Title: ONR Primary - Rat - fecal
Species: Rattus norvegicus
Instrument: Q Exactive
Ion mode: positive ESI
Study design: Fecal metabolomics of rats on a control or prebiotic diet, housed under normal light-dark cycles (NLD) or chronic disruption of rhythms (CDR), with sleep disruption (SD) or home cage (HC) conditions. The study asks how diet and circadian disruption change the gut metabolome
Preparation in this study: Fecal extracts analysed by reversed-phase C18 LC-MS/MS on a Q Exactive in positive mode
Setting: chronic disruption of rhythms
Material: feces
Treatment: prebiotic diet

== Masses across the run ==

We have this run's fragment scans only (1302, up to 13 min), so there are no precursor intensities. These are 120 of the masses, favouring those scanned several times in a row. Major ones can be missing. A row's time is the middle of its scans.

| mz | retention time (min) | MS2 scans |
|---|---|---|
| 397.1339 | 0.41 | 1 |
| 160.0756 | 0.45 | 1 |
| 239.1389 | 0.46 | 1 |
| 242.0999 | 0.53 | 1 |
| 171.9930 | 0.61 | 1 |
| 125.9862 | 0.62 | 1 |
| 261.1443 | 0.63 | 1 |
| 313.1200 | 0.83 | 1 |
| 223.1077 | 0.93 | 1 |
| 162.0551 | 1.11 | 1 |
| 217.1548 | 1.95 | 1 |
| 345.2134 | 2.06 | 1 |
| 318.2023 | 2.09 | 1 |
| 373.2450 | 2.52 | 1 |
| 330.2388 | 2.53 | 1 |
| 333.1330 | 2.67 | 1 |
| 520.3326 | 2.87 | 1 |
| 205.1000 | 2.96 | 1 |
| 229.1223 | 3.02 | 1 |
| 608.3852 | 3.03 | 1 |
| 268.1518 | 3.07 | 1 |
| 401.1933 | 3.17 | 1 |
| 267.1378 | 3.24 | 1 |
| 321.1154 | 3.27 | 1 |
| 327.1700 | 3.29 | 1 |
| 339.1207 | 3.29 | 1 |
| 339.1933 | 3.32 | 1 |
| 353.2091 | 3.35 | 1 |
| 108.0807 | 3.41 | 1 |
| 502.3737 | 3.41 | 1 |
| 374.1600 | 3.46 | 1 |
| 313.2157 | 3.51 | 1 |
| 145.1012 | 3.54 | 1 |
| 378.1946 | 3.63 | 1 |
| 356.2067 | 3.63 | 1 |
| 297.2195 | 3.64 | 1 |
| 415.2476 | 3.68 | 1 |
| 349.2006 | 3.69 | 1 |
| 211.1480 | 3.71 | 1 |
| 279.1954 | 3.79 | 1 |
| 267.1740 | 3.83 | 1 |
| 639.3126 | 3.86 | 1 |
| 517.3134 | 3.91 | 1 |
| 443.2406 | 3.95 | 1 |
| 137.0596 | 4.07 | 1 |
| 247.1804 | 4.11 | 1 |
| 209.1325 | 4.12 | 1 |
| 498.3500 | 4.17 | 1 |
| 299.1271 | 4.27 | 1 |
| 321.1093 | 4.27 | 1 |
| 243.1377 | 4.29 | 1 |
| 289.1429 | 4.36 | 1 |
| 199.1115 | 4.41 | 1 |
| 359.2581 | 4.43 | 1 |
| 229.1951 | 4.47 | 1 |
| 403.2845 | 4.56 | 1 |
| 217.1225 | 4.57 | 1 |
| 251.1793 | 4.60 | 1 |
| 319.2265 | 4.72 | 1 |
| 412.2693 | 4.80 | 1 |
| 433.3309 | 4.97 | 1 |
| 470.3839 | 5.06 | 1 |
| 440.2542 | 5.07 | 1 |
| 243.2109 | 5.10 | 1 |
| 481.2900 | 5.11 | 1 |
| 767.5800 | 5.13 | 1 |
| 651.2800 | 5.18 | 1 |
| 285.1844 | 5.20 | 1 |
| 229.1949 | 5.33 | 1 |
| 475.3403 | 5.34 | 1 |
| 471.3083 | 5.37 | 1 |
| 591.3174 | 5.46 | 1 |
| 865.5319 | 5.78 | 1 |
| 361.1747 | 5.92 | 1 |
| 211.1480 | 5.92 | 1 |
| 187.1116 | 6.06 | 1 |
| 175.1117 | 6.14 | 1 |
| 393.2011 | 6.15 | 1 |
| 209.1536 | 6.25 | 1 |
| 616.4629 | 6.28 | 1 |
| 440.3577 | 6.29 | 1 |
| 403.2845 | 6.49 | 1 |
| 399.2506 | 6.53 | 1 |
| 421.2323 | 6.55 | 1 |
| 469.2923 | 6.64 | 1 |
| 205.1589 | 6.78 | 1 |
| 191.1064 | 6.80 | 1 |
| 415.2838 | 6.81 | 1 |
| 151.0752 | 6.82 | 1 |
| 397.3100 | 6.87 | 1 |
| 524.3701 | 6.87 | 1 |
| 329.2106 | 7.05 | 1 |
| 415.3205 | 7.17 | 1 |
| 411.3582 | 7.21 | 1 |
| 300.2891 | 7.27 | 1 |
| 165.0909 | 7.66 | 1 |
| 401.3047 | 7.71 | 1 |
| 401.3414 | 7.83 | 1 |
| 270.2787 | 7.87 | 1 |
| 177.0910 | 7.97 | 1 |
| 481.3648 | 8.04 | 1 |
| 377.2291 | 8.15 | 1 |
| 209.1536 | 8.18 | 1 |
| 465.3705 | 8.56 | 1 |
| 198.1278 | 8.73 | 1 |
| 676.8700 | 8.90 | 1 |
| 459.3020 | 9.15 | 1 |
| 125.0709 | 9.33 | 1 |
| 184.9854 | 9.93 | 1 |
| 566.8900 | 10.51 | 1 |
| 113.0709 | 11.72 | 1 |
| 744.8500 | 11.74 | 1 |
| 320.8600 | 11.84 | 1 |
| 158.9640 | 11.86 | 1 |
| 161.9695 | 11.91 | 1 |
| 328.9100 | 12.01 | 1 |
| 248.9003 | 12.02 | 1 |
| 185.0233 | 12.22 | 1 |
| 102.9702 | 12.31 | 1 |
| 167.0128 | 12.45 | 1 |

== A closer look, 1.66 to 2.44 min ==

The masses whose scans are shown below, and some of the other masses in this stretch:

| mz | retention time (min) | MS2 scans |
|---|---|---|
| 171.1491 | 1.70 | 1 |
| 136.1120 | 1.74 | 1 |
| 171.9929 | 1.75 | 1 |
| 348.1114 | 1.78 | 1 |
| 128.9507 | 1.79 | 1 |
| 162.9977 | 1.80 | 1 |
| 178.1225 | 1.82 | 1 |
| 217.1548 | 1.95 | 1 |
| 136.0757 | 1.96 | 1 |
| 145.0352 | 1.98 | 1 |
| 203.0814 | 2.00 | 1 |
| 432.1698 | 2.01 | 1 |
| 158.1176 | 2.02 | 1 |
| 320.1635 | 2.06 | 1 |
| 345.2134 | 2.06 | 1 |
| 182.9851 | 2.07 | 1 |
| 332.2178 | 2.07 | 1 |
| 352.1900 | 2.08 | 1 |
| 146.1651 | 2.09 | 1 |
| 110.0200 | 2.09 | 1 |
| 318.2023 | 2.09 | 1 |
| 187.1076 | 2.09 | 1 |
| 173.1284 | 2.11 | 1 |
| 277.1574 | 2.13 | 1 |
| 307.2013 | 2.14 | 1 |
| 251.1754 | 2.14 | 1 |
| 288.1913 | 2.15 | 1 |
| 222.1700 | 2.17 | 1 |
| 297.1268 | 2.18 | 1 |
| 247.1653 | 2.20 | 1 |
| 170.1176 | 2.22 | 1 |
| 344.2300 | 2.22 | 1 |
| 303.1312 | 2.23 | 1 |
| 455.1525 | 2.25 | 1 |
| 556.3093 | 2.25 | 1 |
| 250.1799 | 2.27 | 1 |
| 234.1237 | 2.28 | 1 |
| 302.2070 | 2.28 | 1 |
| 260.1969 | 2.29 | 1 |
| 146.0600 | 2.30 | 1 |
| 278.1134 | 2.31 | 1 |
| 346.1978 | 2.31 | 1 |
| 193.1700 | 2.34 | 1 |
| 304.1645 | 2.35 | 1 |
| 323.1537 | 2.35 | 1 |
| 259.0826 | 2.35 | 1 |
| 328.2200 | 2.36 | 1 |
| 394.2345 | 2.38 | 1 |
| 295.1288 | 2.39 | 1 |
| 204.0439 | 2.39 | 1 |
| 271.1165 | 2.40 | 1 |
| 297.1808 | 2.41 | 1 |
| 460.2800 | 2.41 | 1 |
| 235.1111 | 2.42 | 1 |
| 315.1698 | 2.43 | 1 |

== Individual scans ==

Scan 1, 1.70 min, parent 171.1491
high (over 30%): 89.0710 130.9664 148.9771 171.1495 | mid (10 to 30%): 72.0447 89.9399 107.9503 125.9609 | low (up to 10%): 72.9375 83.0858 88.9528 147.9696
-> Best ion formula, uncertain: C9H19N2O+. Much of the strong signal is not assigned to this ion.

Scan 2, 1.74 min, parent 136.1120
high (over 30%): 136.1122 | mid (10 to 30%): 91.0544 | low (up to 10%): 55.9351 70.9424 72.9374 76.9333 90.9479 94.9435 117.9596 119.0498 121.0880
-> Ion formula C9H14N+; adduct and structure open.

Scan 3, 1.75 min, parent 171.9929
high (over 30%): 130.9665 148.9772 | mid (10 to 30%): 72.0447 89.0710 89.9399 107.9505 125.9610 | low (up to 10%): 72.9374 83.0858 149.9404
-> Reads as inorganic or metal-containing ion. Estimated probability 0.80.

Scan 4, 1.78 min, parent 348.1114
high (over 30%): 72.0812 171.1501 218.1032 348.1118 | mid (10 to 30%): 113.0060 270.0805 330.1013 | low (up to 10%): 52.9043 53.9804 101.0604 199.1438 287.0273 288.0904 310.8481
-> Mass differences fit H2O to 330.1013, C2H4O2 to 288.0904. By mass alone: 101.0604 C5H9O2+, 72.0812 C4H10N+.

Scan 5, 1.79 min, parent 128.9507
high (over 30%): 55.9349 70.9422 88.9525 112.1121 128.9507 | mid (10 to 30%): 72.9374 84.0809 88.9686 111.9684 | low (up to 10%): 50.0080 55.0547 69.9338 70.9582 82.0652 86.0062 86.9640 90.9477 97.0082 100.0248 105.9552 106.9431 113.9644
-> Reads as inorganic or metal-containing ion. Estimated probability 0.80.

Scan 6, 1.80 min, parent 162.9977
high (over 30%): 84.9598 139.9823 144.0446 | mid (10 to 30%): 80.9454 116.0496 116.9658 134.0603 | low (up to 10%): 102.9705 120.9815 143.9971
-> Reads as inorganic or metal-containing ion. Estimated probability 0.80.

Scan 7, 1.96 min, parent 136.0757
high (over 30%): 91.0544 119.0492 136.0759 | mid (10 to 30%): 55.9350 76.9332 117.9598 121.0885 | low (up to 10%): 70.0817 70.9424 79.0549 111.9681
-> Ion formula C8H10NO+; adduct and structure open. This scan alone may not settle the call. Estimated probability 0.98.
Peaks:
  79.0549 C6H7+
  91.0544 C7H7+
  119.0492 C8H7O+
  136.0759 C8H10NO+ precursor

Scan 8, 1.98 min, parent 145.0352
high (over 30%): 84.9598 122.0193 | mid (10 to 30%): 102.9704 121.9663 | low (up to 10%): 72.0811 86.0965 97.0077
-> Not annotated.

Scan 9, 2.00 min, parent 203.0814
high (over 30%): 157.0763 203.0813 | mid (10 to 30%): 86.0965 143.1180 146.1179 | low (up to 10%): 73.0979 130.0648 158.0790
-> Likely formula C11H10N2O2 ([M+H]+, ion C11H11N2O2+). Estimated probability 0.88.
Peaks:
  130.0648 C9H8N+
  157.0763 C10H9N2+
  203.0813 C11H11N2O2+ precursor

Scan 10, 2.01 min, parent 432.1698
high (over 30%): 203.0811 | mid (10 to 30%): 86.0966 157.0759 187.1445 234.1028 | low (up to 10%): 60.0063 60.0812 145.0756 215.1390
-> Tentative formulas, best first: C20H26N5O4S+, score 0.53. Top candidate: [M+H]+ of C20H25N5O4S. Assuming C20H26N5O4S+: assigned product ions: 215.1390 C10H19N2O3+, 203.0811 C11H11N2O2+, 187.1445 C9H19N2O2+, 157.0759 C10H9N2+, 145.0756 C9H9N2+, 86.0966 C5H12N+, 60.0812 C3H10N+.

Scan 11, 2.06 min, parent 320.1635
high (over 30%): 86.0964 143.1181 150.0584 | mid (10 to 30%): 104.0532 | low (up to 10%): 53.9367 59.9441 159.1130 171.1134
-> Likely formula C13H25N3O4S ([M+H]+, ion C13H26N3O4S+). Estimated probability 0.95.
Structure candidates for C13H25N3O4S [M+H]+, most likely first:
  Gly-Ile-Met, CCC(C)C(NC(=O)CN)C(=O)NC(CCSC)C(=O)O, p=0.17
  not listed, p=0.83
Peaks:
  86.0964 C5H12N+
  104.0532 C4H10NS+
  143.1181 C7H15N2O+
  150.0584 C5H12NO2S+
  159.1130 C7H15N2O2+
  171.1134 C8H15N2O2+

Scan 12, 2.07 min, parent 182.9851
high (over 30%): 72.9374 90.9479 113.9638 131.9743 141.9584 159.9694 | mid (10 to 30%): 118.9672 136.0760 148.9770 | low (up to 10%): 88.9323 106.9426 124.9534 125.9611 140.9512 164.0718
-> Reads as inorganic or metal-containing ion. Estimated probability 0.80.

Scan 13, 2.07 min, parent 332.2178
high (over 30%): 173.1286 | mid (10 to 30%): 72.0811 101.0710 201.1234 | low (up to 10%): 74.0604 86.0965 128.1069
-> Likely formula C15H29N3O5 ([M+H]+, ion C15H30N3O5+). Estimated probability 1.00. Likely class: Carboxylic acids and derivatives.
Structure candidates for C15H29N3O5 [M+H]+, most likely first:
  Thr-Val-Leu, CC(C)CC(NC(=O)C(NC(=O)C(N)C(C)O)C(C)C)C(=O)O, p=0.21
  Thr-Val-Ile, CCC(C)C(NC(=O)C(NC(=O)C(N)C(C)O)C(C)C)C(=O)O, p=0.09
  not listed, p=0.70
Peaks:
  72.0811 C4H10N+
  74.0604 C3H8NO+
  86.0965 C5H12N+
  101.0710 C4H9N2O+
  128.1069 C7H14NO+
  173.1286 C8H17N2O2+
  201.1234 C9H17N2O3+

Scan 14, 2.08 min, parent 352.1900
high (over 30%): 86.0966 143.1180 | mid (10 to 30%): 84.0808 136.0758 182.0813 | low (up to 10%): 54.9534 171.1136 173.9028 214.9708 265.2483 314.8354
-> Tentative formulas, best first: C14H30N3O5S+, score 0.69. Top candidate: [M+H]+ of C14H29N3O5S. Assuming C14H30N3O5S+: fragments: 182.0813 C9H12NO3+, 171.1136 C8H15N2O2+, 143.1180 C7H15N2O+, 136.0758 C8H10NO+, 86.0966 C5H12N+, 84.0808 C5H10N+.

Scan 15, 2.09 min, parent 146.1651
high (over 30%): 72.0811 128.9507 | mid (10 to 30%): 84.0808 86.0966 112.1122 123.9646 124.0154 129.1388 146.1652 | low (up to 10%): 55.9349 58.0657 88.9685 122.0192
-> Likely spermidine, NCCCCNCCCN (C7H19N3, [M+H]+). Estimated probability 0.89. Likely class: Organonitrogen compounds.
Structure candidates for C7H19N3 [M+H]+, most likely first:
  spermidine, NCCCCNCCCN, p=0.89
  not listed, p=0.11
Peaks:
  58.0657 C3H8N+
  72.0811 C4H10N+ (*CCCCN)
  86.0966 C5H12N+
  129.1388 C7H17N2+
  146.1652 C7H20N3+ precursor

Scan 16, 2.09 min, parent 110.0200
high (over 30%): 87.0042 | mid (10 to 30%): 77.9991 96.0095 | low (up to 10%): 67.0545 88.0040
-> Reads as inorganic or metal-containing ion. This scan alone may not settle the call. Estimated probability 0.90.

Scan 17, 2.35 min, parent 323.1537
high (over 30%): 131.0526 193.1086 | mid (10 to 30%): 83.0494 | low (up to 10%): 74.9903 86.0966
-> Tentative formulas, best first: C15H23N4O2S+, score 0.76. Top candidate: [M+H]+ of C15H22N4O2S. Assuming C15H23N4O2S+: fragments: 193.1086 C9H13N4O+, 131.0526 C6H11OS+, 86.0966 C5H12N+, 83.0494 C5H7O+, 74.9903 C2H3OS+.

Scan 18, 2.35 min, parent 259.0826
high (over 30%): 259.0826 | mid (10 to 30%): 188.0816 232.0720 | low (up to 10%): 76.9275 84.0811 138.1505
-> Likely formula C12H10N4O3 ([M+H]+, ion C12H11N4O3+). Estimated probability 0.70.
Structure candidates for C12H10N4O3 [M+H]+, most likely first:
  Cc1cc2[nH]c3nc(=O)[nH]c(=O)c-3nc2c(O)c1C (in silico), p=0.12
  Cn1c2nc3ccccc3[n+](=O)c-2c([O-])n(C)c1=O, p=0.07
  9-hydroxy-7,8-dimethyl-1H-benzo[g]pteridine-2,4-dione, Cc1cc2nc3c(=O)[nH]c(=O)nc-3[nH]c2c(O)c1C (in silico), p=0.03
  8-methoxy-7-methyl-1H-benzo[g]pteridine-2,4-dione, COc1cc2nc3[nH]c(=O)[nH]c(=O)c3nc2cc1C, p=0.03
  not listed, p=0.75
Peaks:
  188.0816 C10H10N3O+
  232.0720 C11H10N3O3+
  259.0826 C12H11N4O3+ precursor

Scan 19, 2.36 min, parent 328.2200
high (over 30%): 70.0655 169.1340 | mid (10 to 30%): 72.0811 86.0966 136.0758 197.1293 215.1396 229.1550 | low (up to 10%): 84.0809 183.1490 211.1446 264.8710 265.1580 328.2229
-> By mass alone: 86.0966 C5H12N+, 84.0809 C5H10N+, 72.0811 C4H10N+, 70.0655 C4H8N+. Often a marker: 86.0966 (leucine or isoleucine immonium), 70.0655 (proline immonium); isomers are possible.

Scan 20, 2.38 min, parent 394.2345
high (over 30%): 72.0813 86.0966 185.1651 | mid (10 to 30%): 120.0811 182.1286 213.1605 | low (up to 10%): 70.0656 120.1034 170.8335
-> [M+H]+ of C20H31N3O5; a weak lead is Leu-Val-Tyr, CC(C)CC(N)C(=O)NC(C(=O)NC(Cc1ccc(O)cc1)C(=O)O)C(C)C or something close to it. Estimated probability 0.52. Likely class: Polypeptides.
Structure candidates for C20H31N3O5 [M+H]+, most likely first:
  Leu-Val-Tyr, CC(C)CC(N)C(=O)NC(C(=O)NC(Cc1ccc(O)cc1)C(=O)O)C(C)C, p=0.41
  Ile-Val-Tyr, CCC(C)C(N)C(=O)NC(C(=O)NC(Cc1ccc(O)cc1)C(=O)O)C(C)C, p=0.12
  not listed, p=0.47
Peaks:
  70.0656 C4H8N+
  72.0813 C4H10N+
  86.0966 C5H12N+
  120.0811 C8H10N+
  182.1286 C9H16N3O+
  185.1651 C10H21N2O+
  213.1605 C11H21N2O2+

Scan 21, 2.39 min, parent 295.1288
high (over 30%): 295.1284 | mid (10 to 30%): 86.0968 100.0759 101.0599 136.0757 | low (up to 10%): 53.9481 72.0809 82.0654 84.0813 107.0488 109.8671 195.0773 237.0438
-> Best ion formula, uncertain: C14H19N2O5+. Estimated probability 0.69.
Peaks:
  72.0809 C4H10N+
  82.0654 C5H8N+
  84.0813 C5H10N+
  86.0968 C5H12N+
  100.0759 C5H10NO+
  101.0599 C5H9O2+
  107.0488 C7H7O+
  136.0757 C8H10NO+
  195.0773 C9H11N2O3+
  295.1284 C14H19N2O5+ precursor

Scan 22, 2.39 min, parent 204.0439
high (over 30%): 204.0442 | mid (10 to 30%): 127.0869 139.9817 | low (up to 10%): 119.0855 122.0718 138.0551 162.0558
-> Best ion formula, uncertain: C6H10N3O3S+. This scan alone may not settle the call.

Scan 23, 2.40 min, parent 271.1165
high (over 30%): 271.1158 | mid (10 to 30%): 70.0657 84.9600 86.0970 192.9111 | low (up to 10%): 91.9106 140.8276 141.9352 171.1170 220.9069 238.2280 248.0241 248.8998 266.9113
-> Reads as inorganic or metal-containing ion. This scan alone may not settle the call. Estimated probability 0.70.

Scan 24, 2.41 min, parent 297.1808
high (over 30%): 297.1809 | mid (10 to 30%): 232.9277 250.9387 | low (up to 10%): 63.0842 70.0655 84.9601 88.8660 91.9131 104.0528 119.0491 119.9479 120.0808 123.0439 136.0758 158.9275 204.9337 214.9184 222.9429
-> Reads as inorganic or metal-containing ion. This scan alone may not settle the call. Estimated probability 0.78.

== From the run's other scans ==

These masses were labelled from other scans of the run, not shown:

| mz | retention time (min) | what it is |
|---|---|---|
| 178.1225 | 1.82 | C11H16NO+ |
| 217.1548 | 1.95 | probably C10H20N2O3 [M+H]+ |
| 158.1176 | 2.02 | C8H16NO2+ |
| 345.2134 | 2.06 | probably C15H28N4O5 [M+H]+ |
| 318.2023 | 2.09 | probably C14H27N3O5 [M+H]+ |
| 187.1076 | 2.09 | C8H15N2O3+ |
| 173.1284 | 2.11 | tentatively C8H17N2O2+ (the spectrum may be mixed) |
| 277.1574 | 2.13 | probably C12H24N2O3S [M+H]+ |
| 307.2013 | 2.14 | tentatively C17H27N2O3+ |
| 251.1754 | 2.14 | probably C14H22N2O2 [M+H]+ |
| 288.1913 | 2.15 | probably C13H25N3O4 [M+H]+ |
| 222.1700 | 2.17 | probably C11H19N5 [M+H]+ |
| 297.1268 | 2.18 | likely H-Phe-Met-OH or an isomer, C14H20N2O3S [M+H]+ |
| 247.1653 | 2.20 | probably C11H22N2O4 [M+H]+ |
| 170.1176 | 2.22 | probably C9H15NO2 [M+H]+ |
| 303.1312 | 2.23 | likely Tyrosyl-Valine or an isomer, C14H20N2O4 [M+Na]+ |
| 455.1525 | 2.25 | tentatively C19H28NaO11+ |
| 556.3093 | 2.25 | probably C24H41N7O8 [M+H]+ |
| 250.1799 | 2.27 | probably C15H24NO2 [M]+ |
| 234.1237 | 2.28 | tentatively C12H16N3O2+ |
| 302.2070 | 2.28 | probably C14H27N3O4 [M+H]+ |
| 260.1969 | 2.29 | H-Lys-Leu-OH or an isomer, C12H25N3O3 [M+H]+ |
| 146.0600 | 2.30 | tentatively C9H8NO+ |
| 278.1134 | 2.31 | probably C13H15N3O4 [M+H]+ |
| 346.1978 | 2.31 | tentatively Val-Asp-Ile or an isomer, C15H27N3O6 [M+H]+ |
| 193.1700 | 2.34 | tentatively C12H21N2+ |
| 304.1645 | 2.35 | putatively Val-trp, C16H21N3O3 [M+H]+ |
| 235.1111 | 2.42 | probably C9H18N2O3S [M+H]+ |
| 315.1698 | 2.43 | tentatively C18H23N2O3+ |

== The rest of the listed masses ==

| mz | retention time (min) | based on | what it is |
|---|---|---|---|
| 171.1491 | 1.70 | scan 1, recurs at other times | tentatively C9H19N2O+ (the spectrum may be mixed) (perhaps background, or a peak's tail) |
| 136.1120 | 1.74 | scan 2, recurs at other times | probably C9H14N+ (perhaps background, or a peak's tail) |
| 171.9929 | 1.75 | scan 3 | probably an inorganic or metal-containing ion |
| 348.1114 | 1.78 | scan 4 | unassigned |
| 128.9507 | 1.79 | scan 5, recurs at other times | probably an inorganic or metal-containing ion (perhaps background, or a peak's tail) |
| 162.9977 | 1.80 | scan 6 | probably an inorganic or metal-containing ion |
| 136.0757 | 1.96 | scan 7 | probably C8H10NO+ |
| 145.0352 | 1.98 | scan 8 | unassigned |
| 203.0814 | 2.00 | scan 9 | probably C11H10N2O2 [M+H]+ |
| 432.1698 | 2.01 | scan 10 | unassigned |
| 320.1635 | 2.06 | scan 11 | probably C13H25N3O4S [M+H]+ |
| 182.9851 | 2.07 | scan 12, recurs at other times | probably an inorganic or metal-containing ion (perhaps background, or a peak's tail) |
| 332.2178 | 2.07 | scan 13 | probably C15H29N3O5 [M+H]+ |
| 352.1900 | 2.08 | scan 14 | unassigned |
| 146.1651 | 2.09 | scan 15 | likely spermidine, C7H19N3 [M+H]+ |
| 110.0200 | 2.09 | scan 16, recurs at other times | probably an inorganic or metal-containing ion (perhaps background, or a peak's tail) |
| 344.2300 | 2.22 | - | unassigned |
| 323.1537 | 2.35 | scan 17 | unassigned |
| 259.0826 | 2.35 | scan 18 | probably C12H10N4O3 [M+H]+ |
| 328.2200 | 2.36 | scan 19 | unassigned |
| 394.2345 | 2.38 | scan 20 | tentatively Leu-Val-Tyr or an isomer, C20H31N3O5 [M+H]+ |
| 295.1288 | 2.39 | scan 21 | tentatively C14H19N2O5+ |
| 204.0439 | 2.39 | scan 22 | tentatively C6H10N3O3S+ |
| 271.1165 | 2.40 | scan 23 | probably an inorganic or metal-containing ion |
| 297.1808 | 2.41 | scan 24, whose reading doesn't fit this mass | unassigned |
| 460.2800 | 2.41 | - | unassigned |